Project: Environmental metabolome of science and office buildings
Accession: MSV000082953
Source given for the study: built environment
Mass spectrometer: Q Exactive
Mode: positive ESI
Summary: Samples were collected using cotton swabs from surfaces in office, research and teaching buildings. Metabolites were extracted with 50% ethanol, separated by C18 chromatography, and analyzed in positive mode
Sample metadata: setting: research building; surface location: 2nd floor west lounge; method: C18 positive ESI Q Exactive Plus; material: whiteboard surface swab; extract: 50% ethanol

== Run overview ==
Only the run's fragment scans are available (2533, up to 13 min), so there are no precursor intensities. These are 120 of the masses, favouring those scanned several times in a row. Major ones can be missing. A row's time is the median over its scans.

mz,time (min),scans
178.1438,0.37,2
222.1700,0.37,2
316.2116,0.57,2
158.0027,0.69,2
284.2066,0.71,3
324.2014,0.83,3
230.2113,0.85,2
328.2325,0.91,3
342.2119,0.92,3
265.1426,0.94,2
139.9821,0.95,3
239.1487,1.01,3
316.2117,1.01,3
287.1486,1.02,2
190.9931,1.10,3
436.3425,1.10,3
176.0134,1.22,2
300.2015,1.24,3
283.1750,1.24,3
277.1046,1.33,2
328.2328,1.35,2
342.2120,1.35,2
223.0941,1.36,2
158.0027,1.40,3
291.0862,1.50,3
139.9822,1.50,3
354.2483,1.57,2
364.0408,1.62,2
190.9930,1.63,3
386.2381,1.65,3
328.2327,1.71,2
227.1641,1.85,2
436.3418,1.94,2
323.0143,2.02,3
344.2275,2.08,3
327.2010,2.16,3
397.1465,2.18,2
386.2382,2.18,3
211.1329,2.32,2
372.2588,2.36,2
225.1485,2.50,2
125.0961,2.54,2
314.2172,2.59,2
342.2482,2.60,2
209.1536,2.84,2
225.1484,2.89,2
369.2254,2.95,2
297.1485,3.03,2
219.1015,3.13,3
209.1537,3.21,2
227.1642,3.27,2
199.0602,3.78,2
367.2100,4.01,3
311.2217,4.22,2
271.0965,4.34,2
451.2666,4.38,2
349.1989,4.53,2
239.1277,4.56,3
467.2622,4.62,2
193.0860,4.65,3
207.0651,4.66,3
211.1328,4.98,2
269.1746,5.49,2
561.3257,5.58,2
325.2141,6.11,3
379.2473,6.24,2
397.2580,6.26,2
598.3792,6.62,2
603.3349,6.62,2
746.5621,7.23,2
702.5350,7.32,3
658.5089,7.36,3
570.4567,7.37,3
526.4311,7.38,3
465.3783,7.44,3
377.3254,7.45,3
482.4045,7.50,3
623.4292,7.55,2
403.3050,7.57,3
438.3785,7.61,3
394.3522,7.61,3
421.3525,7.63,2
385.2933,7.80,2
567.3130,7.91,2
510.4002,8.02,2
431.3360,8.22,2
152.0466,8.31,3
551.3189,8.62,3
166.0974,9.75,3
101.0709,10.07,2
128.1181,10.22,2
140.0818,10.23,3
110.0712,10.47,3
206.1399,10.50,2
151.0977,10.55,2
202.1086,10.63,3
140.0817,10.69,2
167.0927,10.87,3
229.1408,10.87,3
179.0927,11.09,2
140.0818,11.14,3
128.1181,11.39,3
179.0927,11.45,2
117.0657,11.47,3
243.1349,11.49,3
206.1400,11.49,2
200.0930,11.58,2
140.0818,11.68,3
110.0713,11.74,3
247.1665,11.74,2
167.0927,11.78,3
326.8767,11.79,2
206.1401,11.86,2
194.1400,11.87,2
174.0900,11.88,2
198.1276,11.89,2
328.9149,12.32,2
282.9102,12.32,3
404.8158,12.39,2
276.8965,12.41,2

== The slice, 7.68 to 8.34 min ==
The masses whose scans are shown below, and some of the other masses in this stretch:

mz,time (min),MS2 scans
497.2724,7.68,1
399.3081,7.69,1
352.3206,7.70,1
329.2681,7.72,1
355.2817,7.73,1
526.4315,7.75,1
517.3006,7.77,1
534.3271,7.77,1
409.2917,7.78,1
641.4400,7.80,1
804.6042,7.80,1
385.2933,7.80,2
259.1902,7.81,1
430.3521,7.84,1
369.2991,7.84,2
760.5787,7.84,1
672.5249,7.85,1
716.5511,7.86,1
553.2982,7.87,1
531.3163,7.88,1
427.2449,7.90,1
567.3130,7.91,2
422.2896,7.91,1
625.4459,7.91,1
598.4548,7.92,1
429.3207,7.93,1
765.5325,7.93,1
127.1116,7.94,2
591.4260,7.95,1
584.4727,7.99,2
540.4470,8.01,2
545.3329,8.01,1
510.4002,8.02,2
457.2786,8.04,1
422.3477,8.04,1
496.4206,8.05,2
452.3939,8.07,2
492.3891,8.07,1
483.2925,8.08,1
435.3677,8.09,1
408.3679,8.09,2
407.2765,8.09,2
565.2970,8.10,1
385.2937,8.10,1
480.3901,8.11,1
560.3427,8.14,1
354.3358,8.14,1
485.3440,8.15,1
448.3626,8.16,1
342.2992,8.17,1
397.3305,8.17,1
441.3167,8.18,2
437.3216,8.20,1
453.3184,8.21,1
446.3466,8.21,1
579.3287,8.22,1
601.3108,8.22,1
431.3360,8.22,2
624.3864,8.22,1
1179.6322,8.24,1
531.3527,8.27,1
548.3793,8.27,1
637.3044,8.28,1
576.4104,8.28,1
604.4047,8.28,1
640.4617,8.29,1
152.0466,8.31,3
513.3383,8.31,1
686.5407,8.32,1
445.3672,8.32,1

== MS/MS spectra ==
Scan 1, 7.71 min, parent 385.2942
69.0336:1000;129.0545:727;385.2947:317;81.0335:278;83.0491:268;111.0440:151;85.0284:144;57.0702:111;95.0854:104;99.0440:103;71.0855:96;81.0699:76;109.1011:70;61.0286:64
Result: Tentatively Span 40, CCCCCCCCCCCCCCCC(=O)OCC(O)C1OCC(O)C1O or a related isomer (C22H42O6, [M+H-H2O]+). Confidence 0.64. Class: Fatty Acyls.
Fragment ions: 57.0702 C4H9+; 61.0286 C2H5O2+; 69.0336 C4H5O+; 71.0855 C5H11+; 81.0335 C5H5O+; 81.0699 C6H9+; 83.0491 C5H7O+; 85.0284 C4H5O2+; 95.0854 C7H11+; 99.0440 C5H7O2+; 109.1011 C8H13+; 111.0440 C6H7O2+; 129.0545 C6H9O3+; 385.2947 precursor

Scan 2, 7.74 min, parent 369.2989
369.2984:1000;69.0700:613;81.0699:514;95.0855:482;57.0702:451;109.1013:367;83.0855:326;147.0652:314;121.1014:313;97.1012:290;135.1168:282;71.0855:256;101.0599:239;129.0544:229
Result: Composition C22H41O4+; not identified further. Confidence 1.00.
Fragment ions: 57.0702 C4H9+; 69.0700 C5H9+; 71.0855 C5H11+; 81.0699 C6H9+; 83.0855 C6H11+; 95.0855 C7H11+; 97.1012 C7H13+; 101.0599 C5H9O2+; 109.1013 C8H13+; 121.1014 C9H13+; 129.0544 C6H9O3+; 135.1168 C10H15+; 147.0652 C6H11O4+; 369.2984 precursor

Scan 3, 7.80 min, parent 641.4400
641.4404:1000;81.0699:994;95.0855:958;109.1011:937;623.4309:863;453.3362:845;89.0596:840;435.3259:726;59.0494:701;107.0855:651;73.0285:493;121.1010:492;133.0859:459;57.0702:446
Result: Best ion formula, uncertain: C39H61O7+. Confidence 0.87.
Fragment ions: 57.0702 C4H9+; 59.0494 C3H7O+; 73.0285 C3H5O2+; 81.0699 C6H9+; 95.0855 C7H11+; 107.0855 C8H11+; 109.1011 C8H13+; 121.1010 C9H13+; 435.3259 C30H43O2+; 453.3362 C30H45O3+ loss of C9H16O4; 623.4309 C39H59O6+ loss of H2O; 641.4404 precursor

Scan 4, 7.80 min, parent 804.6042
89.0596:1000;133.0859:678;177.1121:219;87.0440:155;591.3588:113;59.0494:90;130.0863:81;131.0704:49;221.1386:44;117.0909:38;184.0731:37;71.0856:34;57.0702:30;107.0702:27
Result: Best ion formula, uncertain: C40H86NO14+. Confidence 0.50.
Chance of each structure for C40H82O14 [M+NH4]+: CCCCCCCCCCCCCCOCCOCCOCCOCCOCCOCCOCCOCCOCCOCCOCCOCCOCCO 0.42; none of these 0.58
Fragment ions: 59.0494 C3H7O+; 87.0440 C4H7O2+; 89.0596 C4H9O2+; 131.0704 C6H11O3+; 133.0859 C6H13O3+; 177.1121 C8H17O4+; 221.1386 C10H21O5+; 591.3588 C26H55O14+

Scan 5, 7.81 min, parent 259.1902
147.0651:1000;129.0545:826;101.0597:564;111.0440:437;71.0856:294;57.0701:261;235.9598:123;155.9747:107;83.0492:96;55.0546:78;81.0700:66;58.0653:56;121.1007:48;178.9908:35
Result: [M+H]+ of C14H26O4; probably Mono(2-ethylhexyl) adipate, CCCCC(CC)COC(=O)CCCCC(=O)O or a near isomer. Confidence 0.81.
Chance of each structure for C14H26O4 [M+H]+: Mono(2-ethylhexyl) adipate, CCCCC(CC)COC(=O)CCCCC(=O)O 0.20; Diisobutyl adipate, CC(C)COC(=O)CCCCC(=O)OCC(C)C 0.04; none of these 0.76
Fragment ions: 55.0546 C4H7+; 57.0701 C4H9+; 71.0856 C5H11+ loss of C9H16O4; 81.0700 C6H9+ loss of C8H18O4; 83.0492 C5H7O+ loss of C9H20O3; 101.0597 C5H9O2+ loss of C9H18O2; 111.0440 C6H7O2+; 121.1007 C9H13+; 129.0545 C6H9O3+ loss of C8H18O; 147.0651 C6H11O4+ loss of C8H16

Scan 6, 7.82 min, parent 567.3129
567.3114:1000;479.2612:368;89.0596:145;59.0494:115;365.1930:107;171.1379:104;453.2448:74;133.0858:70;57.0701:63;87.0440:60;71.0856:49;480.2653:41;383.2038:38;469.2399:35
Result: C28H48NaO10+; most likely C28H48O10 as [M+Na]+. No structure assigned. Confidence 0.79.
Fragment ions: 57.0701 C4H9+; 59.0494 C3H7O+; 71.0856 C5H11+; 87.0440 C4H7O2+; 89.0596 C4H9O2+; 133.0858 C6H13O3+; 171.1379 C10H19O2+; 365.1930 C18H30NaO6+; 383.2038 C18H32NaO7+ loss of C10H16O3; 453.2448 C22H38NaO8+ loss of C6H10O2; 469.2399 C22H38NaO9+ loss of C6H10O; 479.2612 C24H40NaO8+ loss of C4H8O2; 567.3114 precursor

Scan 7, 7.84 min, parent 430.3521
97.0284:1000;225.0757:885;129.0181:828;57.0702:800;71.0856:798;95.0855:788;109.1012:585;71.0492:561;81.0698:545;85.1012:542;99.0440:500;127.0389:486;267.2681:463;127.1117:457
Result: Best ion formula, uncertain: C24H48NO5+. Confidence 0.59.
Fragment ions: 57.0702 C4H9+; 71.0492 C4H7O+; 71.0856 C5H11+; 81.0698 C6H9+; 85.1012 C6H13+; 95.0855 C7H11+; 97.0284 C5H5O2+; 99.0440 C5H7O2+; 109.1012 C8H13+; 127.0389 C6H7O3+; 127.1117 C8H15O+; 129.0181 C5H5O4+; 267.2681 C18H35O+ loss of C6H13NO4

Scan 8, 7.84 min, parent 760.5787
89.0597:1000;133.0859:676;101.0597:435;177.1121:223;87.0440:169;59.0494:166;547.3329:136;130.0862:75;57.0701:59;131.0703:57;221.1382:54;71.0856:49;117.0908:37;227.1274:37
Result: C38H82NO13+; most likely C38H78O13 as [M+NH4]+. No structure assigned. This scan alone may not settle the call. Confidence 0.89.
Fragment ions: 57.0701 C4H9+; 59.0494 C3H7O+; 71.0856 C5H11+; 87.0440 C4H7O2+; 89.0597 C4H9O2+; 101.0597 C5H9O2+; 131.0703 C6H11O3+; 133.0859 C6H13O3+; 177.1121 C8H17O4+; 221.1382 C10H21O5+; 547.3329 C24H51O13+

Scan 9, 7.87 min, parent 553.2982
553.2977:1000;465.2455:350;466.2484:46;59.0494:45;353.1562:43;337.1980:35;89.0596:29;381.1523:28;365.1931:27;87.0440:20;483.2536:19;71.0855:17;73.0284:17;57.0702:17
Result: Best ion formula, uncertain: C27H46NaO10+. Confidence 0.76.
Fragment ions: 57.0702 C4H9+; 59.0494 C3H7O+; 71.0855 C5H11+; 73.0284 C3H5O2+; 87.0440 C4H7O2+; 89.0596 C4H9O2+; 337.1980 C17H30NaO5+; 353.1562 C16H26NaO7+; 365.1931 C18H30NaO6+ loss of C9H16O4; 381.1523 C17H26NaO8+ loss of C10H20O2; 465.2455 C23H38NaO8+ loss of C4H8O2; 553.2977 precursor

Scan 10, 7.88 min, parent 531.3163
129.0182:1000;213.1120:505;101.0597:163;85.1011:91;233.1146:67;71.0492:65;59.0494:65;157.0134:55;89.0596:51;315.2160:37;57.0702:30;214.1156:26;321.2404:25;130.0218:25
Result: Best ion formula, uncertain: C27H47O10+. Confidence 0.82.
Fragment ions: 59.0494 C3H7O+; 71.0492 C4H7O+; 85.1011 C6H13+; 89.0596 C4H9O2+; 101.0597 C5H9O2+; 129.0182 C5H5O4+; 157.0134 C6H5O5+; 213.1120 C11H17O4+

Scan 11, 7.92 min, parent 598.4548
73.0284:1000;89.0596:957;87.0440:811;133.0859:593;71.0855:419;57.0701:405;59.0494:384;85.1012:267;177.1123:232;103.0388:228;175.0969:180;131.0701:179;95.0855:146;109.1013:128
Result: C30H64NO10+; most likely C30H60O10 as [M+NH4]+. No structure assigned. Confidence 0.93.
Chance of each structure for C30H60O10 [M+NH4]+: CCCCCCCCCCCCCOCCOCCOCCOCCOCCOCCOCCOCCOC=O (in silico) 0.18; CCCCCCCCCCCCCOCCOCCOCCOCCOCCOCCOCCOCCC(=O)O 0.04; none of these 0.78
Fragment ions: 57.0701 C4H9+; 59.0494 C3H7O+; 71.0855 C5H11+; 73.0284 C3H5O2+; 85.1012 C6H13+; 87.0440 C4H7O2+; 89.0596 C4H9O2+; 95.0855 C7H11+; 103.0388 C4H7O3+; 109.1013 C8H13+; 131.0701 C6H11O3+; 133.0859 C6H13O3+; 175.0969 C8H15O4+; 177.1123 C8H17O4+

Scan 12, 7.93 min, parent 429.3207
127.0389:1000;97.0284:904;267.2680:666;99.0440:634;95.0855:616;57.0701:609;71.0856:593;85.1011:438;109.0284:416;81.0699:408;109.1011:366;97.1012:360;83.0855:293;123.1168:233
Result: Composition C24H45O6+; not identified further. Confidence 0.99.
Fragment ions: 57.0701 C4H9+; 71.0856 C5H11+; 81.0699 C6H9+; 83.0855 C6H11+; 85.1011 C6H13+; 95.0855 C7H11+; 97.0284 C5H5O2+; 97.1012 C7H13+; 99.0440 C5H7O2+; 109.0284 C6H5O2+; 109.1011 C8H13+; 123.1168 C9H15+; 127.0389 C6H7O3+; 267.2680 C18H35O+ loss of C6H10O5

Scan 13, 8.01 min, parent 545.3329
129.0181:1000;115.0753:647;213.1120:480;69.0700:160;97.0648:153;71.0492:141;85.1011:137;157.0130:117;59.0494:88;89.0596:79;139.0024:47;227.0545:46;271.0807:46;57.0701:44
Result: Best ion formula, uncertain: C28H49O10+. Another ion of the same compound would help confirm this. Confidence 0.77.
Fragment ions: 57.0701 C4H9+; 59.0494 C3H7O+; 69.0700 C5H9+; 71.0492 C4H7O+; 85.1011 C6H13+; 89.0596 C4H9O2+; 97.0648 C6H9O+; 115.0753 C6H11O2+; 129.0181 C5H5O4+; 157.0130 C6H5O5+; 213.1120 C11H17O4+; 227.0545 C10H11O6+; 271.0807 C12H15O7+

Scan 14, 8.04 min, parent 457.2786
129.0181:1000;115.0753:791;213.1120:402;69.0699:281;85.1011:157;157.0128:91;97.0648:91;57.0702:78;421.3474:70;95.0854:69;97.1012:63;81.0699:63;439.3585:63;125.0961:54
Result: Low-mass fragments fit 129.0181 C5H5O4+, 125.0961 C8H13O+, 115.0753 C6H11O2+, 97.1012 C7H13+, 97.0648 C6H9O+, 95.0854 C7H11+, 85.1011 C6H13+, 81.0699 C6H9+, 69.0699 C5H9+, 57.0702 C4H9+. No formula scored well. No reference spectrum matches.

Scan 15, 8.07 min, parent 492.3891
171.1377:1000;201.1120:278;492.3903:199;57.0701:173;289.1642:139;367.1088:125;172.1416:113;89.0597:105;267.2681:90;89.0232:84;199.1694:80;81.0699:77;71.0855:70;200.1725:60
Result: Low-mass fragments fit 171.1377 C10H19O2+, 89.0597 C4H9O2+, 89.0232 C3H5O3+, 81.0699 C6H9+, 71.0855 C5H11+, 57.0701 C4H9+. Tentative formulas, best first: C26H54NO7+, score 0.49. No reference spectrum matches.

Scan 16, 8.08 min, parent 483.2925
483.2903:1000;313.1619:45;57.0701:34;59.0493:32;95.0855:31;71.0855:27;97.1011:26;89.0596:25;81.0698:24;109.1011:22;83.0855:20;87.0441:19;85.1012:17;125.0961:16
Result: Best ion formula, uncertain: C22H39N6O6+. This spectrum alone may not be enough to confirm it. Confidence 0.61.
Fragment ions: 57.0701 C4H9+; 59.0493 C3H7O+; 71.0855 C5H11+; 81.0698 C6H9+; 83.0855 C6H11+; 85.1012 C6H13+; 87.0441 C4H7O2+; 95.0855 C7H11+; 97.1011 C7H13+; 109.1011 C8H13+; 125.0961 C8H13O+; 313.1619 C12H21N6O4+ loss of C10H18O2; 483.2903 precursor

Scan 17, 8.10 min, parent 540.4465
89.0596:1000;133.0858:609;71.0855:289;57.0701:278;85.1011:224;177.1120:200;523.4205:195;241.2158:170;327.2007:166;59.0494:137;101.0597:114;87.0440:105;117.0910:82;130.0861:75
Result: Tentatively CCCCCCCCCCCCCCOCCOCCOCCOCCOCCOCCOCCO or a related isomer (C28H58O8, [M+NH4]+). Confidence 0.51.
Fragment ions: 57.0701 C4H9+; 59.0494 C3H7O+; 71.0855 C5H11+; 85.1011 C6H13+; 87.0440 C4H7O2+; 101.0597 C5H9O2+; 117.0910 C6H13O2+; 241.2158 C15H29O2+; 327.2007 C14H31O8+; 523.4205 C28H59O8+ loss of NH3

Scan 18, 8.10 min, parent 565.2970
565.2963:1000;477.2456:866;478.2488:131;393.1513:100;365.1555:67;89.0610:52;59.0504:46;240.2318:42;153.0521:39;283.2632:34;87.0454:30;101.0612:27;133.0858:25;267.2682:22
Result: Best ion formula, uncertain: C28H46NaO10+. Another ion of the same compound would help confirm this. Confidence 0.79.
Fragment ions: 153.0521 C6H10NaO3+; 365.1555 C17H26NaO7+; 393.1513 C18H26NaO8+ loss of C10H20O2; 477.2456 C24H38NaO8+ loss of C4H8O2; 565.2963 precursor

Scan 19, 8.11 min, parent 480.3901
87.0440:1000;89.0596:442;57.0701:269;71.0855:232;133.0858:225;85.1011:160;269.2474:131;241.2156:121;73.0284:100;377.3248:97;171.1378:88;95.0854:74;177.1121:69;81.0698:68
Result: C25H54NO7+; most likely C25H50O7 as [M+NH4]+. No structure assigned. Confidence 0.80.
Chance of each structure for C25H50O7 [M+NH4]+: CCCCCCCCCCCCCOCCOCCOCCOCCOCCC(=O)OC 0.22; none of these 0.78
Fragment ions: 57.0701 C4H9+; 71.0855 C5H11+; 73.0284 C3H5O2+; 81.0698 C6H9+; 85.1011 C6H13+; 87.0440 C4H7O2+; 95.0854 C7H11+; 171.1378 C10H19O2+; 241.2156 C15H29O2+; 377.3248 C21H45O5+ loss of C4H9NO2

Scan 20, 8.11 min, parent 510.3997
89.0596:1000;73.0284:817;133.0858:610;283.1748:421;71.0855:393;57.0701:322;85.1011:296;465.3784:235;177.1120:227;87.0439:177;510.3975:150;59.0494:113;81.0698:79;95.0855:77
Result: C26H56NO8+; most likely C26H52O8 as [M+NH4]+. No structure assigned. Confidence 0.88.
Chance of each structure for C26H52O8 [M+NH4]+: CCCCCCCCCCCCCC(=O)OCCOCCOCCOCCOCCOCCO 0.35; CCCCCCCCCCCCCOCCOCCOCCOCCOCCOCCC(=O)O 0.06; none of these 0.59
Fragment ions: 57.0701 C4H9+; 59.0494 C3H7O+; 71.0855 C5H11+; 73.0284 C3H5O2+; 81.0698 C6H9+; 85.1011 C6H13+; 87.0439 C4H7O2+; 89.0596 C4H9O2+; 95.0855 C7H11+; 133.0858 C6H13O3+; 177.1120 C8H17O4+; 283.1748 C12H27O7+; 465.3784 C25H53O7+ loss of CH3NO; 510.3975 precursor

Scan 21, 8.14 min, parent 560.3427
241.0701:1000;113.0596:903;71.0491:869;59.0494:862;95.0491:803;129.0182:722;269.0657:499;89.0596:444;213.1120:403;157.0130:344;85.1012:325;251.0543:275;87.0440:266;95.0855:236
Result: Best ion formula, uncertain: C28H50NO10+. Confidence 0.85.
Fragment ions: 59.0494 C3H7O+; 71.0491 C4H7O+; 85.1012 C6H13+; 87.0440 C4H7O2+; 89.0596 C4H9O2+; 95.0491 C6H7O+; 95.0855 C7H11+; 113.0596 C6H9O2+; 129.0182 C5H5O4+; 157.0130 C6H5O5+; 213.1120 C11H17O4+; 241.0701 C11H13O6+; 251.0543 C12H11O6+; 269.0657 C12H13O7+

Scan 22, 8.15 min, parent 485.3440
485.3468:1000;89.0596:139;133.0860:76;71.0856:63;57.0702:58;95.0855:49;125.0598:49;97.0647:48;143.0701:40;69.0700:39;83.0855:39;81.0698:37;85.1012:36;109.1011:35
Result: Comes out with scan 19, and together they fit one molecule, C25H50O7, as [M+NH4]+ there and [M+Na]+ here. That would make the ion C25H50NaO7+.
Fragment ions: 57.0702 C4H9+; 69.0700 C5H9+; 71.0856 C5H11+; 81.0698 C6H9+; 83.0855 C6H11+; 85.1012 C6H13+; 95.0855 C7H11+; 97.0647 C6H9O+; 109.1011 C8H13+; 125.0598 C7H9O2+; 143.0701 C7H11O3+; 485.3468 precursor

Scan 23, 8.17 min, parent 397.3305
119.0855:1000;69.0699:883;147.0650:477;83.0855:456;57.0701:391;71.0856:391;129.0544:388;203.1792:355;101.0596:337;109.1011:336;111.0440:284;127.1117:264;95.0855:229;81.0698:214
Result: [M+H]+ of C24H44O4; best candidate, uncertain: 6-O-[(Z)-non-3-enyl] 1-O-nonyl hexanedioate, CCCCCC=CCCOC(=O)CCCCC(=O)OCCCCCCCCC. Confidence 0.59.
Chance of each structure for C24H44O4 [M+H]+: 6-O-[(Z)-non-3-enyl] 1-O-nonyl hexanedioate, CCCCCC=CCCOC(=O)CCCCC(=O)OCCCCCCCCC 0.59; none of these 0.41
Fragment ions: 57.0701 C4H9+; 69.0699 C5H9+; 71.0856 C5H11+; 81.0698 C6H9+; 83.0855 C6H11+; 95.0855 C7H11+; 101.0596 C5H9O2+; 109.1011 C8H13+; 111.0440 C6H7O2+; 119.0855 C9H11+; 127.1117 C8H15O+; 129.0544 C6H9O3+; 147.0650 C6H11O4+; 203.1792 C15H23+

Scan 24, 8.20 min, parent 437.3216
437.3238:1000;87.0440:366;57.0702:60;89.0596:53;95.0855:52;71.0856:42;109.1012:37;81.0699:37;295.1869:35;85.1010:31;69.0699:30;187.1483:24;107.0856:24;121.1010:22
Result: Low-mass fragments fit 121.1010 C9H13+, 109.1012 C8H13+, 107.0856 C8H11+, 95.0855 C7H11+, 89.0596 C4H9O2+, 87.0440 C4H7O2+, 85.1010 C6H13+, 81.0699 C6H9+, 71.0856 C5H11+, 69.0699 C5H9+, 57.0702 C4H9+. Tentative formulas, best first: C21H45N2O7+, score 0.19. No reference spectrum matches.

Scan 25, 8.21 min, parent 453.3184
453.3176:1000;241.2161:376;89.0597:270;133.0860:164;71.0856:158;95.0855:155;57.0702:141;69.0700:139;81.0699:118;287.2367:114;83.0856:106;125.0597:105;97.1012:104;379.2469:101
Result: Composition C24H46NaO6+; not identified further. Another ion of the same compound would help confirm this. Confidence 0.95.
Fragment ions: 57.0702 C4H9+; 69.0700 C5H9+; 71.0856 C5H11+; 81.0699 C6H9+; 83.0856 C6H11+; 95.0855 C7H11+; 97.1012 C7H13+; 125.0597 C7H9O2+; 241.2161 C15H29O2+; 453.3176 precursor

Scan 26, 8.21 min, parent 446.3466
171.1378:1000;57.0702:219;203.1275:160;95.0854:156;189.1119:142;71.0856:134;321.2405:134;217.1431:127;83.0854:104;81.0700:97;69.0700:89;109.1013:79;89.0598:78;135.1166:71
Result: Best ion formula, uncertain: C24H48NO6+. Confidence 0.86.
Chance of each structure for C24H44O6 [M+NH4]+: Sorbitan monooleate, CCCCCCCCC=CCCCCCCCC(=O)OCC(O)C1OCC(O)C1O 0.25; Stearolac, CCCCCCCCCCCCCCCCCC(=O)OC(C)C(=O)OC(C)C(=O)O 0.06; none of these 0.69
Fragment ions: 57.0702 C4H9+; 69.0700 C5H9+; 71.0856 C5H11+; 81.0700 C6H9+; 83.0854 C6H11+; 95.0854 C7H11+; 109.1013 C8H13+; 135.1166 C10H15+; 171.1378 C10H19O2+; 189.1119 C9H17O4+; 203.1275 C10H19O4+; 217.1431 C11H21O4+

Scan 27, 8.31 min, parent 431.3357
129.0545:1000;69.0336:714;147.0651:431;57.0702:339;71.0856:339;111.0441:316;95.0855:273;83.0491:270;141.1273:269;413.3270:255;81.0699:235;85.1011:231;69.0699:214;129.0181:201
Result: Composition C24H47O6+; not identified further. Confidence 1.00.
Chance of each structure: Sorbitan stearate, CCCCCCCCCCCCCCCCCC(=O)OCC(O)C1OCC(O)C1O as [M+H]+ 0.28; CCCCCCCCCCCCCCCCCC(=O)OC(CO)C(O)C(O)C(O)CO as [M+H-H2O]+ 0.19; [(2S,3R,4R,5R)-2,3,4,5,6-pentahydroxyhexyl] octadecanoate, CCCCCCCCCCCCCCCCCC(=O)OCC(O)C(O)C(O)C(O)CO as [M+H-H2O]+ 0.16; CCCCCCCCCCCCCCCCCC(=O)OC(CO)C1OCC(O)C1O as [M+H]+ 0.06; CCCCCCCCCCCCCCCCCC(=O)OC1COC(C(O)CO)C1O as [M+H]+ 0.04; none of these 0.27
Fragment ions: 57.0702 C4H9+; 69.0336 C4H5O+; 69.0699 C5H9+; 71.0856 C5H11+; 81.0699 C6H9+; 83.0491 C5H7O+; 85.1011 C6H13+; 95.0855 C7H11+; 111.0441 C6H7O2+; 129.0181 C5H5O4+; 129.0545 C6H9O3+; 141.1273 C9H17O+; 147.0651 C6H11O4+; 413.3270 C24H45O5+ loss of H2O

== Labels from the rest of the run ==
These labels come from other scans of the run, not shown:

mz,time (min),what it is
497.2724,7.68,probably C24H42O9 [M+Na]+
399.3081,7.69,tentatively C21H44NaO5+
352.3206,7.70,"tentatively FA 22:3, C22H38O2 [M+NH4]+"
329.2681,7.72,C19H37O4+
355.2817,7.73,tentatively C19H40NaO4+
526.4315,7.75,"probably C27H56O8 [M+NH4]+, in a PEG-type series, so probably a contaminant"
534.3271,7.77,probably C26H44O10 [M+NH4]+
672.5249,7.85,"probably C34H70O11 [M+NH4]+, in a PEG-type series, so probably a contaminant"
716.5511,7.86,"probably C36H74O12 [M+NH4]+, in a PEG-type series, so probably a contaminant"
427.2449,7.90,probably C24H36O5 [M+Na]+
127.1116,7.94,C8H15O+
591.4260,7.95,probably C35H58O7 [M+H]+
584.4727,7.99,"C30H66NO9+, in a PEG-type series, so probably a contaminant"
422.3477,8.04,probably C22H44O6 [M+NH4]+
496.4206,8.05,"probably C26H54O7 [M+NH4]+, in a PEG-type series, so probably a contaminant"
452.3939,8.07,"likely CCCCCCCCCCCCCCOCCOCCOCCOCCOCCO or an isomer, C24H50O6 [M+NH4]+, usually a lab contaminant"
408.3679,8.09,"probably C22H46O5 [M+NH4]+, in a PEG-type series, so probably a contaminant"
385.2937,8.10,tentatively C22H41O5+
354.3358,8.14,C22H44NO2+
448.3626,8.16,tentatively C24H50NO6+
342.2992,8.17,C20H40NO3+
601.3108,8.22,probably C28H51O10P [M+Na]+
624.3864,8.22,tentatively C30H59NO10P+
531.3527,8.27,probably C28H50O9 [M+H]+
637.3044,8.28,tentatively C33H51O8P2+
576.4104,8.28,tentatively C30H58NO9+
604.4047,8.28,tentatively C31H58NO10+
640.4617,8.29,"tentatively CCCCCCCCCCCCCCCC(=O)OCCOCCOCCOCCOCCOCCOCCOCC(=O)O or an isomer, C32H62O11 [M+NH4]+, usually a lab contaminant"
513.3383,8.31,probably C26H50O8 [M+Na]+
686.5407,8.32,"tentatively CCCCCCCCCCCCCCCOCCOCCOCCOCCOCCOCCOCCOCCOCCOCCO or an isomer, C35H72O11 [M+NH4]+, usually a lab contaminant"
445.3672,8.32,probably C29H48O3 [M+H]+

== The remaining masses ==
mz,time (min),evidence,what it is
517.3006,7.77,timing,probably [M+H]+ of the molecule that gives 534.3271 (C26H44O10)
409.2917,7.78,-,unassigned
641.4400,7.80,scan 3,tentatively C39H61O7+
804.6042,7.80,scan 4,"tentatively C40H86NO14+, in a PEG-type series, so probably a contaminant"
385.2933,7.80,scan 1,"tentatively Span 40 or an isomer, C22H42O6 [M+H-H2O]+, usually a lab contaminant"
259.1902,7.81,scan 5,"likely Mono(2-ethylhexyl) adipate or an isomer, C14H26O4 [M+H]+, usually a lab contaminant"
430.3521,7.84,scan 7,tentatively C24H48NO5+
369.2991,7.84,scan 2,C22H41O4+
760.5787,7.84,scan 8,"probably C38H78O13 [M+NH4]+, in a PEG-type series, so probably a contaminant"
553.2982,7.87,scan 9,tentatively C27H46NaO10+
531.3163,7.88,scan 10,tentatively C27H47O10+
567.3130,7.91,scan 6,probably C28H48O10 [M+Na]+
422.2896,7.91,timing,probably [M+NH4]+ of the molecule that gives 427.2449 (C24H36O5)
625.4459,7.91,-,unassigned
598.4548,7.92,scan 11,probably C30H60O10 [M+NH4]+
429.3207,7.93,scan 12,C24H45O6+
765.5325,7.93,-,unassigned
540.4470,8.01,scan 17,"tentatively CCCCCCCCCCCCCCOCCOCCOCCOCCOCCOCCOCCO or an isomer, C28H58O8 [M+NH4]+, usually a lab contaminant"
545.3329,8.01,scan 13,tentatively C28H49O10+
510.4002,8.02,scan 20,probably C26H52O8 [M+NH4]+
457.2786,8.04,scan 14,unassigned
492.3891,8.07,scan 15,unassigned
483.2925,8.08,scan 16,tentatively C22H39N6O6+
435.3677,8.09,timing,"probably [M+H]+ of the molecule that gives 452.3939 (likely CCCCCCCCCCCCCCOCCOCCOCCOCCOCCO or an isomer), usually a lab contaminant"
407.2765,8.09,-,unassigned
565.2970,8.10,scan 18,tentatively C28H46NaO10+
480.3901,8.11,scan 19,probably C25H50O7 [M+NH4]+
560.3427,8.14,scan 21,tentatively C28H50NO10+
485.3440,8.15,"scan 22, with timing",probably [M+Na]+ of the molecule that gives 480.3901 (C25H50O7)
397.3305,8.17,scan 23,"tentatively 6-O-[(Z)-non-3-enyl] 1-O-nonyl hexanedioate, C24H44O4 [M+H]+"
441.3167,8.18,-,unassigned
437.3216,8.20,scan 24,unassigned
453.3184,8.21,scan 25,probably C24H46NaO6+
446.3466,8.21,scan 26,tentatively C24H48NO6+
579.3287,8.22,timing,probably [M+H]+ of the molecule that gives 601.3108 (C28H51O10P)
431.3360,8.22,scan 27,C24H47O6+
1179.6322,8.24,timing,probably [2M+Na]+ of the molecule that gives 601.3108 (C28H51O10P)
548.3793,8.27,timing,probably [M+NH4]+ of the molecule that gives 531.3527 (C28H50O9)
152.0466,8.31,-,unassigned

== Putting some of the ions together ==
- At 7.77 min, 2 masses probably come from one molecule, C26H44O10: 534.3271 [M+NH4]+ and 517.3006 [M+H]+.
- At 7.90 min, 2 masses probably come from one molecule, C24H36O5: 427.2449 [M+Na]+ and 422.2896 [M+NH4]+.
- At 8.07 min, 2 masses probably come from one molecule, likely CCCCCCCCCCCCCCOCCOCCOCCOCCOCCO or an isomer (C24H50O6), usually a lab contaminant: 452.3939 [M+NH4]+ and 435.3677 [M+H]+.
- At 8.11 min, 2 masses probably come from one molecule, C25H50O7: 480.3901 [M+NH4]+ and 485.3440 [M+Na]+.
- At 8.22 min, 3 masses probably come from one molecule, C28H51O10P: 601.3108 [M+Na]+, 579.3287 [M+H]+ and 1179.6322 [2M+Na]+.
- At 8.27 min, 2 masses probably come from one molecule, C28H50O9: 531.3527 [M+H]+ and 548.3793 [M+NH4]+.